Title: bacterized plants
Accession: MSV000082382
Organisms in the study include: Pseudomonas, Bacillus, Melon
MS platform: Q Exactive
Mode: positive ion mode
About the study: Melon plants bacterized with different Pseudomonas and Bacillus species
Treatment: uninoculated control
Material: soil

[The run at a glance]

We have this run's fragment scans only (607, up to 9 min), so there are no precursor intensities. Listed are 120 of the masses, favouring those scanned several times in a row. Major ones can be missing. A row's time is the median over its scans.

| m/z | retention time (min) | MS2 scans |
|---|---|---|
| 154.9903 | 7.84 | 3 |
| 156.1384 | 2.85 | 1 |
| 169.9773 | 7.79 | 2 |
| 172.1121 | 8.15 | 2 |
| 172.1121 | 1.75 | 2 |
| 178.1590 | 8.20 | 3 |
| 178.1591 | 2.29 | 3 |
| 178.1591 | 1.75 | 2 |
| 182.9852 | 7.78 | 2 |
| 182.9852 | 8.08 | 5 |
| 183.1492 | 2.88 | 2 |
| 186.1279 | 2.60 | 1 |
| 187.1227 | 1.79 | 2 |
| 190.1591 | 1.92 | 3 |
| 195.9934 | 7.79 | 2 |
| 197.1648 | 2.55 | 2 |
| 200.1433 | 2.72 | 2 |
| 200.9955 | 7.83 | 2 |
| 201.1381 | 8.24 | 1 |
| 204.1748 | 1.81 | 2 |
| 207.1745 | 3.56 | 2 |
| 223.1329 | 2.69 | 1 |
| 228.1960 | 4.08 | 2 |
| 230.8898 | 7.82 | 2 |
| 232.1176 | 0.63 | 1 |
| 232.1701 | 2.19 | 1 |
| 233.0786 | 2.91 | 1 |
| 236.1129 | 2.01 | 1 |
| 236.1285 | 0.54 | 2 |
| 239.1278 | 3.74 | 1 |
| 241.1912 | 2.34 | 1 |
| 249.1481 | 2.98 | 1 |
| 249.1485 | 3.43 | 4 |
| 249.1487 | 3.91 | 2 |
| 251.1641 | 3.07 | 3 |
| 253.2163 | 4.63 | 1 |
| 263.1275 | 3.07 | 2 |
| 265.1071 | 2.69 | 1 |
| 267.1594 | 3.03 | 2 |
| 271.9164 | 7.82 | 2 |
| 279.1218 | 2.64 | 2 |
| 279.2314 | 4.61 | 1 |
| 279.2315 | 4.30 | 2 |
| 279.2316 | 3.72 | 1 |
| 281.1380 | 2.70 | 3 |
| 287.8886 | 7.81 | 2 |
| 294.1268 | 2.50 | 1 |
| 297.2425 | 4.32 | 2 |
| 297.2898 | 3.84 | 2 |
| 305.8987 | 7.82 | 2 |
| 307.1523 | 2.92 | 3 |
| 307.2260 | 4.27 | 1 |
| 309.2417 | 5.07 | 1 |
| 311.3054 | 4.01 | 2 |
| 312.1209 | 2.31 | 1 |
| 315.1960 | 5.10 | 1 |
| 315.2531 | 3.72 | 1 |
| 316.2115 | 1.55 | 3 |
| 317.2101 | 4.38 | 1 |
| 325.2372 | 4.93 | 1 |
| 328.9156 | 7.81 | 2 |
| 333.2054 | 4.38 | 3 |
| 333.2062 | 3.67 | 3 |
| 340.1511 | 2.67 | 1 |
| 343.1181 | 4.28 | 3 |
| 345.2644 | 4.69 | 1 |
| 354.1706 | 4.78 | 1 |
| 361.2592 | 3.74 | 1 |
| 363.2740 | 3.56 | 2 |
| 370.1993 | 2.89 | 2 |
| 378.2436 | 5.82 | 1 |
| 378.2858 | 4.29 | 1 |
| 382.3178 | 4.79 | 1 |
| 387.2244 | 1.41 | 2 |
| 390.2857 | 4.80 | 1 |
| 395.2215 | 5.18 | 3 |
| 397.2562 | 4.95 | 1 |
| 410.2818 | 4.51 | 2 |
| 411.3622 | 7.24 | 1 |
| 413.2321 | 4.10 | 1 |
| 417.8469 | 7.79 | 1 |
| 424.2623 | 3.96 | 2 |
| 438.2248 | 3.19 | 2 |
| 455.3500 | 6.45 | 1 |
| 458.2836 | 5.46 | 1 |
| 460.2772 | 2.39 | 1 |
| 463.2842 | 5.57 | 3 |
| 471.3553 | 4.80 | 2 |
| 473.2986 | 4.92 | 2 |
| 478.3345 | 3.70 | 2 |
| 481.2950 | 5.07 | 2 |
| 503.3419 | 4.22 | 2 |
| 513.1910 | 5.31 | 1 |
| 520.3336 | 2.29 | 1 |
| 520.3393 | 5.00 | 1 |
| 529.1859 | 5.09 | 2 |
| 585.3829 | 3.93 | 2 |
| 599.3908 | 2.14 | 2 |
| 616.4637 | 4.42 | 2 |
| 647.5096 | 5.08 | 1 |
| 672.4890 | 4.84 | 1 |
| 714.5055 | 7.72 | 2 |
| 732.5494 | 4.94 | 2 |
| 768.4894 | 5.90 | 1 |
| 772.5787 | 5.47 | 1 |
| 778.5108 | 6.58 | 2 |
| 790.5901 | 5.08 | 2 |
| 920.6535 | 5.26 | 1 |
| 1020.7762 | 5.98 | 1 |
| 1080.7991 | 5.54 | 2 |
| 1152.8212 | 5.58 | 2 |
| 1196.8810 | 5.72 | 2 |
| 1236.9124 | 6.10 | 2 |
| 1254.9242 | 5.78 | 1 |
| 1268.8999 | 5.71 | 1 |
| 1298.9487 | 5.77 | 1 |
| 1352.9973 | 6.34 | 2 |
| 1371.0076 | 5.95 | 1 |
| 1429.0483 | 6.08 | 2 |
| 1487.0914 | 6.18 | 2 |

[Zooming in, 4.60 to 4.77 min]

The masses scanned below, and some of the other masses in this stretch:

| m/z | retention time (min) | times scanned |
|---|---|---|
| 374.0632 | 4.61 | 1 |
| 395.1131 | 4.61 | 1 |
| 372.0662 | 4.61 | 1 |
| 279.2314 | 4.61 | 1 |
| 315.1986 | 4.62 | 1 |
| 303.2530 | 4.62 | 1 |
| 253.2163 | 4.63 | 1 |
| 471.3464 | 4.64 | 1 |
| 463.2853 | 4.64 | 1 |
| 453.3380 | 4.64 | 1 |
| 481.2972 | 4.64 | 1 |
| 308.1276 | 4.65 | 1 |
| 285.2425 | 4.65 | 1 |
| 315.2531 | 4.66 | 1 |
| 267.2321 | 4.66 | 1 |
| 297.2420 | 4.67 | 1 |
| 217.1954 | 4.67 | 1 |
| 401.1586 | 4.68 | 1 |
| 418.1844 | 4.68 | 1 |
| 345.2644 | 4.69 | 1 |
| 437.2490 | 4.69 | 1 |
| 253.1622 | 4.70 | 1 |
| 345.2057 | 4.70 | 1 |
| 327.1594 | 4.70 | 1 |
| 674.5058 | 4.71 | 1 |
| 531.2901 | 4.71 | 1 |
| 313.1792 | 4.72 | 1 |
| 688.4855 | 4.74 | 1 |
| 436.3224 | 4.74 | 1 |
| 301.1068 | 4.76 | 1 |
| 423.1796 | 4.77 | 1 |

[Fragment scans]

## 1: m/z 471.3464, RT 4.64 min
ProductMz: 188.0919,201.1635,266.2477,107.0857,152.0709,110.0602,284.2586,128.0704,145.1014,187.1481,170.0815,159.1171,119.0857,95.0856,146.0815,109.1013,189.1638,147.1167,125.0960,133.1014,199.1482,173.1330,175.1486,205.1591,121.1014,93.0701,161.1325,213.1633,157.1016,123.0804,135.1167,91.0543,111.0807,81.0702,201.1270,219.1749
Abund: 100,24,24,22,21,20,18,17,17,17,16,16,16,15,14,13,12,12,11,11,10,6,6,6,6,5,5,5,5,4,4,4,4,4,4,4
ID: Tentative composition C30H47O4+. The call may need more than this one scan.

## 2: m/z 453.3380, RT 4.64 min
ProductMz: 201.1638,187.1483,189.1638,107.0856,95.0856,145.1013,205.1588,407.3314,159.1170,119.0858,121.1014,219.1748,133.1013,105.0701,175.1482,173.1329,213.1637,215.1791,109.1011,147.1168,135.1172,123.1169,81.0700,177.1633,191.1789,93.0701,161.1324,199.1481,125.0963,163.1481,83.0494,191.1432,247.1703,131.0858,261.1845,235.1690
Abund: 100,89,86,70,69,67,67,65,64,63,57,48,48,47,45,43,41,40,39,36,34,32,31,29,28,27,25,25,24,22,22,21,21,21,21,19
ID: Tentative composition C30H45O3+. A better scan would help confirm this. Confidence 0.57.
Assigned peaks: m/z 81.0700 C6H9+; m/z 83.0494 C5H7O+; m/z 93.0701 C7H9+; m/z 95.0856 C7H11+; m/z 105.0701 C8H9+; m/z 107.0856 C8H11+; m/z 109.1011 C8H13+; m/z 119.0858 C9H11+; m/z 121.1014 C9H13+; m/z 123.1169 C9H15+; m/z 125.0963 C8H13O+; m/z 131.0858 C10H11+; m/z 133.1013 C10H13+; m/z 135.1172 C10H15+; m/z 145.1013 C11H13+; m/z 147.1168 C11H15+; m/z 159.1170 C12H15+; m/z 161.1324 C12H17+; m/z 163.1481 C12H19+; m/z 173.1329 C13H17+; m/z 175.1482 C13H19+; m/z 177.1633 C13H21+; m/z 187.1483 C14H19+; m/z 189.1638 C14H21+; m/z 191.1432 C13H19O+; m/z 191.1789 C14H23+; m/z 199.1481 C15H19+; m/z 201.1638 C15H21+; m/z 205.1588 C14H21O+; m/z 213.1637 C16H21+; m/z 215.1791 C16H23+; m/z 219.1748 C15H23O+; m/z 235.1690 C15H23O2+; m/z 247.1703 C16H23O2+; m/z 261.1845 C17H25O2+; m/z 407.3314 C29H43O+ (loss of CH2O2)

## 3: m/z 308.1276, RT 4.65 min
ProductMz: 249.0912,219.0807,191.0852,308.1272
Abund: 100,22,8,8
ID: C19H17NO3, seen as [M+H]+. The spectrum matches N-acetylanonaine, CC(=O)N1CCc2cc3c(c4c2C1Cc1ccccc1-4)OCO3 (MSI level 2). Regioisomers cannot be ruled out by MS2.
Assigned peaks: m/z 191.0852 C15H11+; m/z 219.0807 C16H11O+ (loss of C3H7NO2); m/z 249.0912 C17H13O2+ (loss of C2H5NO); m/z 308.1272 C19H18NO3+ precursor

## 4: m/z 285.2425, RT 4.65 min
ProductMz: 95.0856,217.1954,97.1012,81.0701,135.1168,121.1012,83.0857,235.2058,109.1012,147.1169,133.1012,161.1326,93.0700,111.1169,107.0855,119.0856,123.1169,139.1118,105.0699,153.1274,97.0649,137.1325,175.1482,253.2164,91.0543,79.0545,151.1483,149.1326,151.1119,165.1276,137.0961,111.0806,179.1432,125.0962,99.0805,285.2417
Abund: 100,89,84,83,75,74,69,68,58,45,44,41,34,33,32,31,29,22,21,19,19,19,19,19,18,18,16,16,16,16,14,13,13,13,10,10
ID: Composition C17H33O3+; not identified further. Confidence 1.00.
Assigned peaks: m/z 79.0545 C6H7+; m/z 81.0701 C6H9+; m/z 83.0857 C6H11+; m/z 91.0543 C7H7+; m/z 93.0700 C7H9+; m/z 95.0856 C7H11+; m/z 97.0649 C6H9O+; m/z 97.1012 C7H13+; m/z 99.0805 C6H11O+; m/z 105.0699 C8H9+; m/z 107.0855 C8H11+; m/z 109.1012 C8H13+; m/z 111.0806 C7H11O+; m/z 111.1169 C8H15+; m/z 119.0856 C9H11+; m/z 121.1012 C9H13+; m/z 123.1169 C9H15+; m/z 125.0962 C8H13O+; m/z 133.1012 C10H13+; m/z 135.1168 C10H15+; m/z 137.0961 C9H13O+; m/z 137.1325 C10H17+; m/z 139.1118 C9H15O+; m/z 147.1169 C11H15+; m/z 149.1326 C11H17+; m/z 151.1119 C10H15O+; m/z 151.1483 C11H19+; m/z 153.1274 C10H17O+; m/z 217.1954 C16H25+; m/z 235.2058 C16H27O+; m/z 253.2164 C16H29O2+ (loss of CH4O); m/z 285.2417 C17H33O3+ precursor

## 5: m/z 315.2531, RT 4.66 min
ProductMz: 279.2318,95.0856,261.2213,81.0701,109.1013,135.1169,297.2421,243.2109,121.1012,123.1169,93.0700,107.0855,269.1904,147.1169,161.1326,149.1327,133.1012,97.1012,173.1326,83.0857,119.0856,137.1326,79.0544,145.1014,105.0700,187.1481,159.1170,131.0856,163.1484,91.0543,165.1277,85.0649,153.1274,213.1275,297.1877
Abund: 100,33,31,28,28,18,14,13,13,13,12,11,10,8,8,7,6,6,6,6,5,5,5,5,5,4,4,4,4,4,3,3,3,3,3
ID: Likely formula C18H34O4 ([M+H]+, ion C18H35O4+). Confidence 0.82.
Candidates for C18H34O4 [M+H]+, with the chance of each: 10% 18-hydroxy-(9,10)-epoxy-octadecanoate, O=C(O)CCCCCCCC1OC1CCCCCCCCO; 90% none of these
Assigned peaks: m/z 79.0544 C6H7+; m/z 81.0701 C6H9+; m/z 83.0857 C6H11+; m/z 93.0700 C7H9+; m/z 95.0856 C7H11+; m/z 97.1012 C7H13+; m/z 105.0700 C8H9+; m/z 107.0855 C8H11+; m/z 109.1013 C8H13+; m/z 119.0856 C9H11+; m/z 121.1012 C9H13+; m/z 123.1169 C9H15+; m/z 131.0856 C10H11+; m/z 133.1012 C10H13+; m/z 135.1169 C10H15+; m/z 137.1326 C10H17+; m/z 145.1014 C11H13+; m/z 147.1169 C11H15+; m/z 149.1327 C11H17+; m/z 159.1170 C12H15+; m/z 161.1326 C12H17+; m/z 163.1484 C12H19+; m/z 173.1326 C13H17+; m/z 243.2109 C18H27+; m/z 261.2213 C18H29O+ (loss of 3 H2O); m/z 279.2318 C18H31O2+ (loss of 2 H2O); m/z 297.2421 C18H33O3+ (loss of H2O)

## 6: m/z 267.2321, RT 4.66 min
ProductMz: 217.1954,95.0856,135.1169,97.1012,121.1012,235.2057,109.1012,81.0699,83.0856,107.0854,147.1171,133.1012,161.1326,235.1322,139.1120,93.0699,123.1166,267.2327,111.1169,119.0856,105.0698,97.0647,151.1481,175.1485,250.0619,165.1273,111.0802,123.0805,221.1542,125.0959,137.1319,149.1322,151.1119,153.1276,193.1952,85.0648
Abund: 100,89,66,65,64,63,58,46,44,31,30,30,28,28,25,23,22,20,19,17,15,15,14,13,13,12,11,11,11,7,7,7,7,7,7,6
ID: Composition C17H31O2+; not identified further. Confidence 1.00.
Assigned peaks: m/z 81.0699 C6H9+; m/z 83.0856 C6H11+; m/z 85.0648 C5H9O+; m/z 93.0699 C7H9+; m/z 95.0856 C7H11+; m/z 97.0647 C6H9O+; m/z 97.1012 C7H13+; m/z 105.0698 C8H9+; m/z 107.0854 C8H11+; m/z 109.1012 C8H13+; m/z 111.0802 C7H11O+; m/z 111.1169 C8H15+; m/z 119.0856 C9H11+; m/z 121.1012 C9H13+; m/z 123.0805 C8H11O+; m/z 123.1166 C9H15+; m/z 125.0959 C8H13O+; m/z 133.1012 C10H13+; m/z 135.1169 C10H15+; m/z 137.1319 C10H17+; m/z 139.1120 C9H15O+; m/z 149.1322 C11H17+; m/z 151.1119 C10H15O+; m/z 151.1481 C11H19+; m/z 153.1276 C10H17O+; m/z 165.1273 C11H17O+; m/z 193.1952 C14H25+ (loss of C3H6O2); m/z 217.1954 C16H25+; m/z 235.2057 C16H27O+ (loss of CH4O); m/z 267.2327 C17H31O2+ precursor

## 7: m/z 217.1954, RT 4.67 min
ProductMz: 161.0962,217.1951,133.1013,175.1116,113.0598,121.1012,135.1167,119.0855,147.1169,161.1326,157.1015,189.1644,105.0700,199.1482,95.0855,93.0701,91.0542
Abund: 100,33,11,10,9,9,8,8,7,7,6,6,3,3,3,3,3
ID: Composition C16H25+; not identified further. A better scan would help confirm this. Much of the strong signal is not assigned to this ion.

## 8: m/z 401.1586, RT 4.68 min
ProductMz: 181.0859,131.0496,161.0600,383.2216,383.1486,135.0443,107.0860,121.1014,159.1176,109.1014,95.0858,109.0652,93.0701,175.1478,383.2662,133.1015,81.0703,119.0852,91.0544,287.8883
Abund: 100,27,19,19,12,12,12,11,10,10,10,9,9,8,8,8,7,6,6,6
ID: Likely Yatein, COc1cc(CC2C(=O)OCC2Cc2ccc3c(c2)OCO3)cc(OC)c1OC (C22H24O7, [M+H]+). Confidence 0.76.
Candidates for C22H24O7 [M+H]+, with the chance of each: 76% Yatein, COc1cc(CC2C(=O)OCC2Cc2ccc3c(c2)OCO3)cc(OC)c1OC; 24% none of these
Assigned peaks: m/z 81.0703 C6H9+; m/z 91.0544 C7H7+ benzyl/tropylium; m/z 93.0701 C7H9+; m/z 95.0858 C7H11+; m/z 107.0860 C8H11+; m/z 109.0652 C7H9O+; m/z 109.1014 C8H13+; m/z 119.0852 C9H11+; m/z 121.1014 C9H13+; m/z 131.0496 C9H7O+; m/z 133.1015 C10H13+; m/z 135.0443 C8H7O2+ methylenedioxybenzyl or methoxybenzoyl; m/z 159.1176 C12H15+; m/z 161.0600 C10H9O2+; m/z 175.1478 C13H19+; m/z 181.0859 C10H13O3+ from *Cc1cc(OC)c(OC)c(OC)c1; m/z 383.1486 C22H23O6+ (loss of H2O)

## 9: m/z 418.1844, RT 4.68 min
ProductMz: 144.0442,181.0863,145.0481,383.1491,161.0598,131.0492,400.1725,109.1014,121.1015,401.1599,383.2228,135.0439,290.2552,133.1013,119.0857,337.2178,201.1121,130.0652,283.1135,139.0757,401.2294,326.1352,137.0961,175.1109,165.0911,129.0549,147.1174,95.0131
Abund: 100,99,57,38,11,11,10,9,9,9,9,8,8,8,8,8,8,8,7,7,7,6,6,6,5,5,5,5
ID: Appears at about the same time as scan 8, and the two masses fit one molecule, C22H24O7, as [M+H]+ there and [M+NH4]+ here. That would make the ion C22H28NO7+.
Assigned peaks: m/z 95.0131 C5H3O2+; m/z 109.1014 C8H13+; m/z 119.0857 C9H11+; m/z 121.1015 C9H13+; m/z 129.0549 C6H9O3+; m/z 131.0492 C9H7O+; m/z 133.1013 C10H13+; m/z 135.0439 C8H7O2+; m/z 137.0961 C9H13O+; m/z 139.0757 C8H11O2+; m/z 147.1174 C11H15+; m/z 161.0598 C10H9O2+; m/z 165.0911 C10H13O2+; m/z 175.1109 C12H15O+; m/z 181.0863 C10H13O3+; m/z 201.1121 C10H17O4+; m/z 283.1135 C21H15O+; m/z 383.1491 C22H23O6+ (loss of H2O + NH3); m/z 401.1599 C22H25O7+ (loss of NH3)

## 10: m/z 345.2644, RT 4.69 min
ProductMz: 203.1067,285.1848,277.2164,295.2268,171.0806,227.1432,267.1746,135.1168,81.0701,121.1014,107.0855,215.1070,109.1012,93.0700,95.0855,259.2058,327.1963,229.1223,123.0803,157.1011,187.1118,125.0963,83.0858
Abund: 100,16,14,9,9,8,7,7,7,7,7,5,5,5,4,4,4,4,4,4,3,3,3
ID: Tentative composition C19H37O5+. The call may need more than this one scan. Much of the strong signal is not assigned to this ion.

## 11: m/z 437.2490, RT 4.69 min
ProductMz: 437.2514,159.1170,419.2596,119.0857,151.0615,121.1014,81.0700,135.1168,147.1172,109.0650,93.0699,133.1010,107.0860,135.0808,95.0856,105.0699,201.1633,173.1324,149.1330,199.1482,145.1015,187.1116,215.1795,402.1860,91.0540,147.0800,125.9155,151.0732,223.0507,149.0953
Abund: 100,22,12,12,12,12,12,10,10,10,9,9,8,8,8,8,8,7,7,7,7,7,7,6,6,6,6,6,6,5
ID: Low-mass fragments fit 173.1324 C13H17+, 159.1170 C12H15+, 149.1330 C11H17+, 147.1172 C11H15+, 145.1015 C11H13+, 135.1168 C10H15+, 135.0808 C9H11O+, 133.1010 C10H13+, 121.1014 C9H13+, 119.0857 C9H11+, 109.0650 C7H9O+, 107.0860 C8H11+, 105.0699 C8H9+, 95.0856 C7H11+, 93.0699 C7H9+, 91.0540 C7H7+, 81.0700 C6H9+. Possible markers: 91.0540 (benzyl or tropylium). Formula: undetermined. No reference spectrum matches.

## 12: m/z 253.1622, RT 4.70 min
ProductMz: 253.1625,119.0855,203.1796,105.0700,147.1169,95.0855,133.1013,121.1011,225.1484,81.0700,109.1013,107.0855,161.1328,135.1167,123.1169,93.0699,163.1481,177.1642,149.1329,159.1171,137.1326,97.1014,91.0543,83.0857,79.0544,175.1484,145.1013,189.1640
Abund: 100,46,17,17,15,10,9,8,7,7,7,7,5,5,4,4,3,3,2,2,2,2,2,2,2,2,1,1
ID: Tentative composition C15H25OS+. Confidence 0.58.
Assigned peaks: m/z 81.0700 C6H9+; m/z 91.0543 C7H7+; m/z 93.0699 C7H9+; m/z 95.0855 C7H11+; m/z 97.1014 C7H13+; m/z 105.0700 C8H9+; m/z 107.0855 C8H11+; m/z 109.1013 C8H13+; m/z 119.0855 C9H11+; m/z 121.1011 C9H13+; m/z 123.1169 C9H15+; m/z 133.1013 C10H13+; m/z 135.1167 C10H15+; m/z 137.1326 C10H17+; m/z 147.1169 C11H15+; m/z 149.1329 C11H17+; m/z 159.1171 C12H15+; m/z 161.1328 C12H17+ (loss of C3H8OS); m/z 163.1481 C12H19+ (loss of C3H6OS); m/z 177.1642 C13H21+ (loss of C2H4OS); m/z 203.1796 C15H23+ (loss of H2OS); m/z 253.1625 C15H25OS+ precursor

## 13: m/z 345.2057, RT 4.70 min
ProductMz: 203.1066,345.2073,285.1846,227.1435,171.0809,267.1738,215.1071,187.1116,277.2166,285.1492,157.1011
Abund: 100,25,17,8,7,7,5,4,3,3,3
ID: Composition C21H29O4+; not identified further. Confidence 1.00.
Assigned peaks: m/z 171.0809 C12H11O+; m/z 187.1116 C13H15O+; m/z 203.1066 C13H15O2+; m/z 215.1071 C14H15O2+; m/z 227.1435 C16H19O+; m/z 267.1738 C19H23O+ (loss of C2H6O3); m/z 285.1846 C19H25O2+ (loss of C2H4O2); m/z 345.2073 C21H29O4+ precursor

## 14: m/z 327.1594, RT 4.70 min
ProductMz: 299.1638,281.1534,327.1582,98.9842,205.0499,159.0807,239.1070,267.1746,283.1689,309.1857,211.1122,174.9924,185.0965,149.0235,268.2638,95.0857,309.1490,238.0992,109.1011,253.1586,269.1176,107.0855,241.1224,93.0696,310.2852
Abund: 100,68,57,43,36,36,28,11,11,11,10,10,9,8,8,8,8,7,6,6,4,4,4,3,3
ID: Tentative composition C20H23O4+. Confidence 0.77.
Assigned peaks: m/z 95.0857 C7H11+; m/z 109.1011 C8H13+; m/z 149.0235 C8H5O3+; m/z 159.0807 C11H11O+; m/z 185.0965 C13H13O+; m/z 205.0499 C11H9O4+; m/z 211.1122 C15H15O+; m/z 239.1070 C16H15O2+ (loss of C4H8O2); m/z 253.1586 C18H21O+ (loss of C2H2O3); m/z 269.1176 C17H17O3+ (loss of C3H6O); m/z 281.1534 C19H21O2+ (loss of CH2O2); m/z 283.1689 C19H23O2+ (loss of CO2); m/z 299.1638 C19H23O3+ (loss of CO); m/z 309.1490 C20H21O3+ (loss of H2O); m/z 327.1582 C20H23O4+ precursor

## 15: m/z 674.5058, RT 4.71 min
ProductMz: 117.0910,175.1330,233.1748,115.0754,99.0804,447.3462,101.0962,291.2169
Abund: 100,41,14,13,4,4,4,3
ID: Likely PPG (11), CC(O)COC(C)COC(C)COC(C)COC(C)COC(C)COC(C)COC(C)COC(C)COC(C)COC(C)CO (C33H68O12, [M+NH4]+). Confidence 0.71.
Candidates for C33H68O12 [M+NH4]+, with the chance of each: 71% PPG (11), CC(O)COC(C)COC(C)COC(C)COC(C)COC(C)COC(C)COC(C)COC(C)COC(C)COC(C)CO; 29% none of these
Assigned peaks: m/z 99.0804 C6H11O+; m/z 115.0754 C6H11O2+; m/z 117.0910 C6H13O2+; m/z 175.1330 C9H19O3+; m/z 233.1748 C12H25O4+

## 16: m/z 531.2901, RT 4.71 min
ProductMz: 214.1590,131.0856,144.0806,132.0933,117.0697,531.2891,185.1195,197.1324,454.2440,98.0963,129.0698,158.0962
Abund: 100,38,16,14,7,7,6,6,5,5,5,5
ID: Low-mass fragments fit 144.0806 C10H10N+, 131.0856 C10H11+, 129.0698 C10H9+, 117.0697 C9H9+, 98.0963 C6H12N+. Formula candidates: C25H43N2O10+, score 0.10. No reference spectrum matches.

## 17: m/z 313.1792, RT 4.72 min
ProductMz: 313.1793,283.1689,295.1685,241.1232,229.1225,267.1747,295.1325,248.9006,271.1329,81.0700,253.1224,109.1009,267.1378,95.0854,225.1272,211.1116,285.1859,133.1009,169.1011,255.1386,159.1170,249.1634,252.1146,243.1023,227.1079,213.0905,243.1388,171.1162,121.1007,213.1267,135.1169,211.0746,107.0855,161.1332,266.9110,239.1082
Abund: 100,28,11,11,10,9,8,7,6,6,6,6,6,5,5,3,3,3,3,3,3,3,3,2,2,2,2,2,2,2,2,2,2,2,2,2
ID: Composition C20H25O3+; not identified further. Confidence 1.00.
Assigned peaks: m/z 81.0700 C6H9+; m/z 95.0854 C7H11+; m/z 107.0855 C8H11+; m/z 109.1009 C8H13+; m/z 121.1007 C9H13+; m/z 133.1009 C10H13+; m/z 135.1169 C10H15+; m/z 159.1170 C12H15+; m/z 161.1332 C12H17+; m/z 169.1011 C13H13+; m/z 171.1162 C13H15+; m/z 211.0746 C14H11O2+; m/z 211.1116 C15H15O+; m/z 213.0905 C14H13O2+; m/z 213.1267 C15H17O+; m/z 225.1272 C16H17O+ (loss of C4H8O2); m/z 227.1079 C15H15O2+ (loss of C5H10O); m/z 229.1225 C15H17O2+ (loss of C5H8O); m/z 239.1082 C16H15O2+ (loss of C4H10O); m/z 241.1232 C16H17O2+ (loss of C4H8O); m/z 243.1023 C15H15O3+ (loss of C5H10); m/z 243.1388 C16H19O2+ (loss of C4H6O); m/z 249.1634 C19H21+ (loss of CH2O2 + H2O); m/z 253.1224 C17H17O2+ (loss of C3H8O); m/z 255.1386 C17H19O2+ (loss of C3H6O); m/z 267.1378 C18H19O2+ (loss of C2H6O); m/z 267.1747 C19H23O+ (loss of CH2O2); m/z 271.1329 C17H19O3+ (loss of C3H6); m/z 283.1689 C19H23O2+ (loss of CH2O); m/z 285.1859 C19H25O2+ (loss of CO); m/z 295.1685 C20H23O2+ (loss of H2O); m/z 313.1793 C20H25O3+ precursor

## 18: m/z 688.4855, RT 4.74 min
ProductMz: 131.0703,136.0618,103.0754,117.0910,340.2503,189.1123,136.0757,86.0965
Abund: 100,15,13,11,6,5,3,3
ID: Likely formula C33H66O13 ([M+NH4]+, ion C33H70NO13+). Confidence 0.95.
Candidates for C33H66O13 [M+NH4]+, with the chance of each: 12% CC(O)COC(C)COC(C)COC(C)COC(C)COC(C)COC(C)COC(C)COC(C)COC(C)COC(C)C(=O)O (in silico); 6% CC(O)COC(C)COC(C)COC(C)COC(C)COC(C)COC(C)COC(C)COC(C)COC(C)COCCC(=O)O; 82% none of these
Assigned peaks: m/z 103.0754 C5H11O2+; m/z 117.0910 C6H13O2+; m/z 131.0703 C6H11O3+; m/z 189.1123 C9H17O4+; m/z 340.2503 C19H34NO4+

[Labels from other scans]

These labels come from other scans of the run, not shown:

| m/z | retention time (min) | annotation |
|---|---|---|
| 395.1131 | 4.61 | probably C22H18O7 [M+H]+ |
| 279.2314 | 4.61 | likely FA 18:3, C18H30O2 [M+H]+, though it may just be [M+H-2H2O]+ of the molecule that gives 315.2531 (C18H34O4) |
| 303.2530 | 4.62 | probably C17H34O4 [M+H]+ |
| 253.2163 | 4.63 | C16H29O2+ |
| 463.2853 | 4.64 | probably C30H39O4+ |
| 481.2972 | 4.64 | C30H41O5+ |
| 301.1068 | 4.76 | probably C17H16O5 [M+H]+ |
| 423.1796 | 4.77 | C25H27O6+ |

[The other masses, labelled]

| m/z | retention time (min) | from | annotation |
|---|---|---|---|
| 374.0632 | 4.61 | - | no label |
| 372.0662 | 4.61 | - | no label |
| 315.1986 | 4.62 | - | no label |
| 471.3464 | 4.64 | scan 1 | tentatively C30H47O4+ |
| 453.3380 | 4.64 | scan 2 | tentatively C30H45O3+ |
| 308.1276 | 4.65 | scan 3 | putatively N-acetylanonaine, C19H17NO3 [M+H]+ |
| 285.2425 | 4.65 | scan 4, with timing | probably [M+H-H2O]+ of the molecule that gives 303.2530 (C17H34O4) |
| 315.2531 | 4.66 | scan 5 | probably C18H34O4 [M+H]+ |
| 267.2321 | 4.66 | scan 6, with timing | probably [M+H-2H2O]+ of the molecule that gives 303.2530 (C17H34O4) |
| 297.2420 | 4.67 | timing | probably [M+H-H2O]+ of the molecule that gives 315.2531 (C18H34O4) |
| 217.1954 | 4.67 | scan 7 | probably C16H25+ (the spectrum may be mixed) |
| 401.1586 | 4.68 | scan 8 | likely Yatein, C22H24O7 [M+H]+ |
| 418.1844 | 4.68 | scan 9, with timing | probably [M+NH4]+ of the molecule that gives 401.1586 (likely Yatein) |
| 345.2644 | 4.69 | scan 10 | tentatively C19H37O5+ (the spectrum may be mixed) |
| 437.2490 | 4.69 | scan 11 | no label |
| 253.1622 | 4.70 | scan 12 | tentatively C15H25OS+ |
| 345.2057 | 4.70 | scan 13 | C21H29O4+ |
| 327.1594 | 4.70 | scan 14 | tentatively C20H23O4+ |
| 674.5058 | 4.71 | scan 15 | likely PPG (11), C33H68O12 [M+NH4]+, usually a lab contaminant |
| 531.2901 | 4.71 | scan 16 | no label |
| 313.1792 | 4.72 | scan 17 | C20H25O3+ |
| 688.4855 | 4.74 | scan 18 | probably C33H66O13 [M+NH4]+ |
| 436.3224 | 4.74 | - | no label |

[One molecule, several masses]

- At 4.62 min, 3 masses probably come from one molecule, C17H34O4: 303.2530 [M+H]+, 285.2425 [M+H-H2O]+ and 267.2321 [M+H-2H2O]+.
- At 4.66 min, 2 masses probably come from one molecule, C18H34O4: 315.2531 [M+H]+ and 297.2420 [M+H-H2O]+.
- At 4.68 min, 2 masses probably come from one molecule, likely Yatein (C22H24O7): 401.1586 [M+H]+ and 418.1844 [M+NH4]+.